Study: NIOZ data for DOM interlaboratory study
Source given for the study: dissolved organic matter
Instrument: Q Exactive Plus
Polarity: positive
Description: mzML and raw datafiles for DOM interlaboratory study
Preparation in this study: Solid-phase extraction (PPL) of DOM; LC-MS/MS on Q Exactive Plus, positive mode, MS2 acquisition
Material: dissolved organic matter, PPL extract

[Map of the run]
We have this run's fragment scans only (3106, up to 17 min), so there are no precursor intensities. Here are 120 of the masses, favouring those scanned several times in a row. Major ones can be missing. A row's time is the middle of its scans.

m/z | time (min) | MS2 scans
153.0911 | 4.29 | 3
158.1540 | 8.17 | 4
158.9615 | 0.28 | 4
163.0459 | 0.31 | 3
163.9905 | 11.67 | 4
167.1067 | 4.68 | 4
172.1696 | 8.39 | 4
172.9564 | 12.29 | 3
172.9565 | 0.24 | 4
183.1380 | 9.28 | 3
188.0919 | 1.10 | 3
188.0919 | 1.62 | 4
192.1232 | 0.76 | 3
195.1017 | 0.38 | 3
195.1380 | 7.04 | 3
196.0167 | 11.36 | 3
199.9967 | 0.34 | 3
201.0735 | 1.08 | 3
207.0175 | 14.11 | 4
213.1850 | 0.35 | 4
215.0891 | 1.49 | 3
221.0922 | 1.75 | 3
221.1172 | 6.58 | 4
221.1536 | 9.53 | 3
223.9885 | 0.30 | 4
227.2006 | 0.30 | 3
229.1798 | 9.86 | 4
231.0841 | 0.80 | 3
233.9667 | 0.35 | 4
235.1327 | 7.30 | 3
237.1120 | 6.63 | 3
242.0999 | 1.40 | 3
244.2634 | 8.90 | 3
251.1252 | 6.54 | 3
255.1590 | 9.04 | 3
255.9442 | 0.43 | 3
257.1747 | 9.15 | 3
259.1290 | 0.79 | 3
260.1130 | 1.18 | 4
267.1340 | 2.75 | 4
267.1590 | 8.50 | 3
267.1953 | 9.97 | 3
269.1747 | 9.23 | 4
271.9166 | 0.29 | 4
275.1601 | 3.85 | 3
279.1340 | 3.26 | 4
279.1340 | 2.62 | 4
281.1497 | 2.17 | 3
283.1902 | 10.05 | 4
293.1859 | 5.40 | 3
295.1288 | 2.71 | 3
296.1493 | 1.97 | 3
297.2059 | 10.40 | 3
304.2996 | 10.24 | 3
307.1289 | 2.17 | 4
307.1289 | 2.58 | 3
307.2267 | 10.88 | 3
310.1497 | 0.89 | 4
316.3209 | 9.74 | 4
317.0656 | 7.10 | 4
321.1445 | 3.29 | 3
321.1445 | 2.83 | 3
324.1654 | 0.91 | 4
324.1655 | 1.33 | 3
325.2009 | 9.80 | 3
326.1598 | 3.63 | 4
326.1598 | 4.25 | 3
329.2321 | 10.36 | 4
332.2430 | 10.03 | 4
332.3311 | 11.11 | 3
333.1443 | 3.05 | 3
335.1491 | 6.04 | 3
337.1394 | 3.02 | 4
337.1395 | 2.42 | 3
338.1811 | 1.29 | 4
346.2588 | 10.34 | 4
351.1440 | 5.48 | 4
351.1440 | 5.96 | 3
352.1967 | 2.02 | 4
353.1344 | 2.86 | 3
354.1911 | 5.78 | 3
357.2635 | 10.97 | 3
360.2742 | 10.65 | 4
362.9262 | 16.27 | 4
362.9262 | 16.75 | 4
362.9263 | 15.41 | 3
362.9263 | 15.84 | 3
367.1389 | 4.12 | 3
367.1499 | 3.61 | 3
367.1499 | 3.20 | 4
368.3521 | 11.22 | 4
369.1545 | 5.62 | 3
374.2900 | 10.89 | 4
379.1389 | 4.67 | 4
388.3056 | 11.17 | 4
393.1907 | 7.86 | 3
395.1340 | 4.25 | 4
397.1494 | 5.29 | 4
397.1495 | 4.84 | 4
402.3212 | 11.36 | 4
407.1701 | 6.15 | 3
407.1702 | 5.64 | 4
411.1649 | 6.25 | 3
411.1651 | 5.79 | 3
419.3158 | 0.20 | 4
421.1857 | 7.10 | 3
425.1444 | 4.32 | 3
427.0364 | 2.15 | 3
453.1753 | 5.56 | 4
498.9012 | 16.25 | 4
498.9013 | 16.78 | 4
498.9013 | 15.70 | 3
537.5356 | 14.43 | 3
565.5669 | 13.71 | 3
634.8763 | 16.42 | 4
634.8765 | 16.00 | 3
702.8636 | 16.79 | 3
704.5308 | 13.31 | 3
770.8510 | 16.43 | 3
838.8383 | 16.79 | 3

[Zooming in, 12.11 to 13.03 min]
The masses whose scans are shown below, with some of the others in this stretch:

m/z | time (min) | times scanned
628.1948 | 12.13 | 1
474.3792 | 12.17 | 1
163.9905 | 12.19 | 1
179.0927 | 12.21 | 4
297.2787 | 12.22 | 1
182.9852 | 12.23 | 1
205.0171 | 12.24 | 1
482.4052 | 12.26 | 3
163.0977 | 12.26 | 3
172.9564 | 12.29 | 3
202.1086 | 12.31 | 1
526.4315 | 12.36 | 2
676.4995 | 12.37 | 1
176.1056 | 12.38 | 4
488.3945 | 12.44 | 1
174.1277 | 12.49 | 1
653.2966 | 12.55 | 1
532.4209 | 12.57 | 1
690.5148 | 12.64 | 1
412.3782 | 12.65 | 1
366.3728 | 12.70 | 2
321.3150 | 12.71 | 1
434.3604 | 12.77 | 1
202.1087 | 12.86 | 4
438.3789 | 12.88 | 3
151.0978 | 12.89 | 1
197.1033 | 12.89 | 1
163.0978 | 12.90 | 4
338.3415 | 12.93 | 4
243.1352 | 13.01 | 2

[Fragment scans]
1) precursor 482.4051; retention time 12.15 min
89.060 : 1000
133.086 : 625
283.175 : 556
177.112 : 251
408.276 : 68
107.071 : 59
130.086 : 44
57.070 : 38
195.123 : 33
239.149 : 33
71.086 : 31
C25H56NO7+; most likely C25H52O7 as [M+NH4]+. No structure assigned. Class: Organooxygen compounds.
Possible structures for C25H52O7 [M+NH4]+ (probability): CCCCCCCCCCCCCOCCOCCOCCOCCOCCOCCO: 27% | CCCCCCCCCCCC(C)OCCOCCOCCOCCOCCOCCO (in silico): 8% | something else: 65%
Peak assignments: 107.071 C4H11O3+ | 283.175 C12H27O7+

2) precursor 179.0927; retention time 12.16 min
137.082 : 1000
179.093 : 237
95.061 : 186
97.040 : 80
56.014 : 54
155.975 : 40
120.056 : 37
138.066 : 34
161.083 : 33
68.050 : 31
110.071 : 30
Composition C8H11N4O+; not identified further.
Peak assignments: 56.014 C2H2NO+ | 95.061 C5H7N2+ (loss of C3H4N2O) | 97.040 C4H5N2O+ (loss of C4H6N2) | 137.082 C6H9N4+ (loss of C2H2O) | 179.093 precursor

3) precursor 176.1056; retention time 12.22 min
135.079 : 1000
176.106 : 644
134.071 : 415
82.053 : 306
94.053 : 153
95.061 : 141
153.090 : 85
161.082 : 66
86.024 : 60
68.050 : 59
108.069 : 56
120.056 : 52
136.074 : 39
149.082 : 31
Small ions: 161.082 C8H9N4+, 134.071 C7H8N3+, 120.056 C6H6N3+, 68.050 C4H6N+.

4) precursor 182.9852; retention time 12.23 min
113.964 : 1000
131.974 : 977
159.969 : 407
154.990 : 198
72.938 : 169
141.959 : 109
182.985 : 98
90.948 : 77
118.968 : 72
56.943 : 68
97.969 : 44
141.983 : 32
Likely inorganic or metal-containing ion.

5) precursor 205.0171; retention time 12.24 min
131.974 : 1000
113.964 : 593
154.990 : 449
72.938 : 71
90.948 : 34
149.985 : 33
Likely inorganic or metal-containing ion.

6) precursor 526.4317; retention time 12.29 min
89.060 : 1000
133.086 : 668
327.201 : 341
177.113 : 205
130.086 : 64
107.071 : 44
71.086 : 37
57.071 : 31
C27H60NO8+; most likely C27H56O8 as [M+NH4]+. No structure assigned. Class: Organooxygen compounds.
Possible structures for C27H56O8 [M+NH4]+ (probability): CCCCCCCCCCCCCOCCOCCOCCOCCOCCOCCOCCO: 19% | CCCCCCCCCCCC(C)OCCOCCOCCOCCOCCOCCOCCO (in silico): 10% | something else: 71%
Peak assignments: 107.071 C4H11O3+

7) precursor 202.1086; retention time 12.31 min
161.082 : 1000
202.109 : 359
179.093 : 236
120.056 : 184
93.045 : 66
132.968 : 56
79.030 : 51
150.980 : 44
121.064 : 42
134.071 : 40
Composition C10H12N5+; not identified further.
Peak assignments: 79.030 C4H3N2+ | 93.045 C5H5N2+ | 120.056 C6H6N3+ (loss of C4H6N2) | 161.082 C8H9N4+ (loss of C2H3N) | 202.109 precursor

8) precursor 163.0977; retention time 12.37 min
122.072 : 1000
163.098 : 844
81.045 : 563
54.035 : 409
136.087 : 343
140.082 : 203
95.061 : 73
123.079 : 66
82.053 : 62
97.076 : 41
Composition C8H11N4+; not identified further.
Peak assignments: 54.035 C3H4N+ | 81.045 C4H5N2+ (loss of C4H6N2) | 95.061 C5H7N2+ (loss of C3H4N2) | 97.076 C5H9N2+ (loss of C3H2N2) | 122.072 C6H8N3+ (loss of C2H3N) | 136.087 C7H10N3+ (loss of HCN) | 163.098 precursor

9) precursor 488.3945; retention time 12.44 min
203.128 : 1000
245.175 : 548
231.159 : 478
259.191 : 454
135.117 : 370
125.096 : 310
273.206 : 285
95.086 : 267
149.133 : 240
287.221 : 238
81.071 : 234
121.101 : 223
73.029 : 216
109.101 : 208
C27H54NO6+; most likely C27H50O6 as [M+NH4]+. No structure assigned. Class: Fatty Acyls.
Peak assignments: 73.029 C3H5O2+ | 81.071 C6H9+ | 95.086 C7H11+ | 109.101 C8H13+ | 121.101 C9H13+ | 125.096 C8H13O+ | 135.117 C10H15+ | 149.133 C11H17+ | 203.128 C10H19O4+ | 231.159 C12H23O4+ | 245.175 C13H25O4+ | 259.191 C14H27O4+

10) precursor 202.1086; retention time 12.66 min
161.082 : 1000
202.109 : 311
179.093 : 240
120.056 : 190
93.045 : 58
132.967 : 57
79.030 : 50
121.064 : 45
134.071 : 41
Composition C10H12N5+; not identified further.
Peak assignments: 79.030 C4H3N2+ | 93.045 C5H5N2+ | 120.056 C6H6N3+ (loss of C4H6N2) | 134.071 C7H8N3+ (loss of C3H4N2) | 161.082 C8H9N4+ (loss of C2H3N) | 202.109 precursor

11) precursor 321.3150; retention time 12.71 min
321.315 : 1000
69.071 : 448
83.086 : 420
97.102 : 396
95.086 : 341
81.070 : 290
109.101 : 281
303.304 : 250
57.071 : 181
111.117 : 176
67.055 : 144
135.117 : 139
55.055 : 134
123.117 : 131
Composition C22H41O+; not identified further. Class: Fatty Acyls.
Peak assignments: 55.055 C4H7+ | 57.071 C4H9+ | 67.055 C5H7+ | 69.071 C5H9+ | 81.070 C6H9+ | 83.086 C6H11+ | 95.086 C7H11+ | 97.102 C7H13+ | 109.101 C8H13+ | 111.117 C8H15+ | 123.117 C9H15+ | 135.117 C10H15+ | 321.315 precursor

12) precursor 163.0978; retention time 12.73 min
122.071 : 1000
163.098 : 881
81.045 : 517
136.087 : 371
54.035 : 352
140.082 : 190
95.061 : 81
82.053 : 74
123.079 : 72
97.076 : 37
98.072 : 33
Composition C8H11N4+; not identified further.
Peak assignments: 54.035 C3H4N+ | 81.045 C4H5N2+ (loss of C4H6N2) | 95.061 C5H7N2+ (loss of C3H4N2) | 122.071 C6H8N3+ (loss of C2H3N) | 136.087 C7H10N3+ (loss of HCN) | 163.098 precursor

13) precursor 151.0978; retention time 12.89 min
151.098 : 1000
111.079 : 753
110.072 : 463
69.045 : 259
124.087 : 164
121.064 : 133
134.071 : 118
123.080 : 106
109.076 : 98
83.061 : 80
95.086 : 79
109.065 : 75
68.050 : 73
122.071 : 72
Composition C7H11N4+; not identified further.
Peak assignments: 68.050 C4H6N+ (loss of C3H5N3) | 69.045 C3H5N2+ (loss of C4H6N2) | 83.061 C4H7N2+ (loss of C3H4N2) | 109.076 C6H9N2+ (loss of CH2N2) | 110.072 C5H8N3+ (loss of C2H3N) | 121.064 C6H7N3+• | 122.071 C6H8N3+ (loss of CH3N) | 123.080 C6H9N3+• | 124.087 C6H10N3+ (loss of HCN) | 134.071 C7H8N3+ (loss of NH3) | 151.098 precursor

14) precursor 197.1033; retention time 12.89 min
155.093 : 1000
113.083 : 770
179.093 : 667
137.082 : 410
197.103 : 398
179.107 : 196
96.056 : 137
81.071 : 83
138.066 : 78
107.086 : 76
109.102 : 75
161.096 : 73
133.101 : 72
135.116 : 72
C8H13N4O2+; most likely C8H12N4O2 as [M+H]+. No structure assigned.
Peak assignments: 81.071 C6H9+ | 96.056 C4H6N3+ | 113.083 C4H9N4+ (loss of C4H4O2) | 137.082 C6H9N4+ (loss of C2H4O2) | 138.066 C6H8N3O+ (loss of C2H5NO) | 155.093 C6H11N4O+ (loss of C2H2O) | 179.093 C8H11N4O+ (loss of H2O) | 197.103 precursor

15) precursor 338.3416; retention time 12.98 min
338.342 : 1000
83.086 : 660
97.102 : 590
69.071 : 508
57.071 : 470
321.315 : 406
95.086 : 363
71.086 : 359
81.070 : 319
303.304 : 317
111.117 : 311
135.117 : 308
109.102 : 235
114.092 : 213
Composition C22H44NO+; not identified further. Class: Fatty Acyls.
Peak assignments: 57.071 C4H9+ | 69.071 C5H9+ | 71.086 C5H11+ | 81.070 C6H9+ | 83.086 C6H11+ | 95.086 C7H11+ | 97.102 C7H13+ | 109.102 C8H13+ | 111.117 C8H15+ | 114.092 C6H12NO+ | 135.117 C10H15+ | 321.315 C22H41O+ (loss of NH3) | 338.342 precursor

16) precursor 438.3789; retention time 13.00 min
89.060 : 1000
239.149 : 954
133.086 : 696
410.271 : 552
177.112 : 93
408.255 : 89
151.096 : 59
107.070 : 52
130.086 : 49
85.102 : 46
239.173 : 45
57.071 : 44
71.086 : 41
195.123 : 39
C23H52NO6+; most likely C23H48O6 as [M+NH4]+. No structure assigned. Class: Organooxygen compounds.
Possible structures for C23H48O6 [M+NH4]+ (probability): 2-[2-[2-[2-(2-tridecoxyethoxy)ethoxy]ethoxy]ethoxy]ethanol, CCCCCCCCCCCCCOCCOCCOCCOCCOCCO: 20% | CCCCCCCCCCCC(C)OCCOCCOCCOCCOCCO (in silico): 11% | something else: 69%
Peak assignments: 57.071 C4H9+ | 71.086 C5H11+ | 85.102 C6H13+ | 107.070 C4H11O3+ | 151.096 C6H15O4+ | 239.149 C10H23O6+

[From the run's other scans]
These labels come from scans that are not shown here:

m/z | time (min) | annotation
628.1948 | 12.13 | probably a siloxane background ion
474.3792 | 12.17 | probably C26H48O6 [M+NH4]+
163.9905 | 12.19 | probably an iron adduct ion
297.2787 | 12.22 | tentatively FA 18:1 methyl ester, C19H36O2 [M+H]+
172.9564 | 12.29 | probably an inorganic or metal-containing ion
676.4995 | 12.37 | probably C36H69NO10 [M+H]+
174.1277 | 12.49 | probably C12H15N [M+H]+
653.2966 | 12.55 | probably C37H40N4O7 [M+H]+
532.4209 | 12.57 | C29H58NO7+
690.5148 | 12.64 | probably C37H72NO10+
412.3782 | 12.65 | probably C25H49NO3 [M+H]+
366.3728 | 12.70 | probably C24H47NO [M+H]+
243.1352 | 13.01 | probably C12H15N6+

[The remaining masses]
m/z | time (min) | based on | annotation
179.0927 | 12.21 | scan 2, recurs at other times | C8H11N4O+ (perhaps background, or a peak's tail)
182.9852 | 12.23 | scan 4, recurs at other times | probably an inorganic or metal-containing ion (perhaps background, or a peak's tail)
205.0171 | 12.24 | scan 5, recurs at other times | probably an inorganic or metal-containing ion (perhaps background, or a peak's tail)
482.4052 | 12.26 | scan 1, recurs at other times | probably C25H52O7 [M+NH4]+ (perhaps background, or a peak's tail)
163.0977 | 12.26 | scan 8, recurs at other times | C8H11N4+ (perhaps background, or a peak's tail)
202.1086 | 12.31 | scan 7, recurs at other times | C10H12N5+ (perhaps background, or a peak's tail)
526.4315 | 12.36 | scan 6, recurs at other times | probably C27H56O8 [M+NH4]+ (perhaps background, or a peak's tail)
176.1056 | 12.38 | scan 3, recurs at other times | unassigned (perhaps background, or a peak's tail)
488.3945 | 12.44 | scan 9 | probably C27H50O6 [M+NH4]+
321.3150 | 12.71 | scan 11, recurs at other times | C22H41O+ (perhaps background, or a peak's tail)
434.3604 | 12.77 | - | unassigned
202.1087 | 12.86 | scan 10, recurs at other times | C10H12N5+ (perhaps background, or a peak's tail)
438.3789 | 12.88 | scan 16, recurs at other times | probably C23H48O6 [M+NH4]+ (perhaps background, or a peak's tail)
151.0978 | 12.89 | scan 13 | C7H11N4+
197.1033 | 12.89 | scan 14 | probably C8H12N4O2 [M+H]+
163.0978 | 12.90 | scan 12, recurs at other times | C8H11N4+ (perhaps background, or a peak's tail)
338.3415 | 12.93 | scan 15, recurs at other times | C22H44NO+ (perhaps background, or a peak's tail)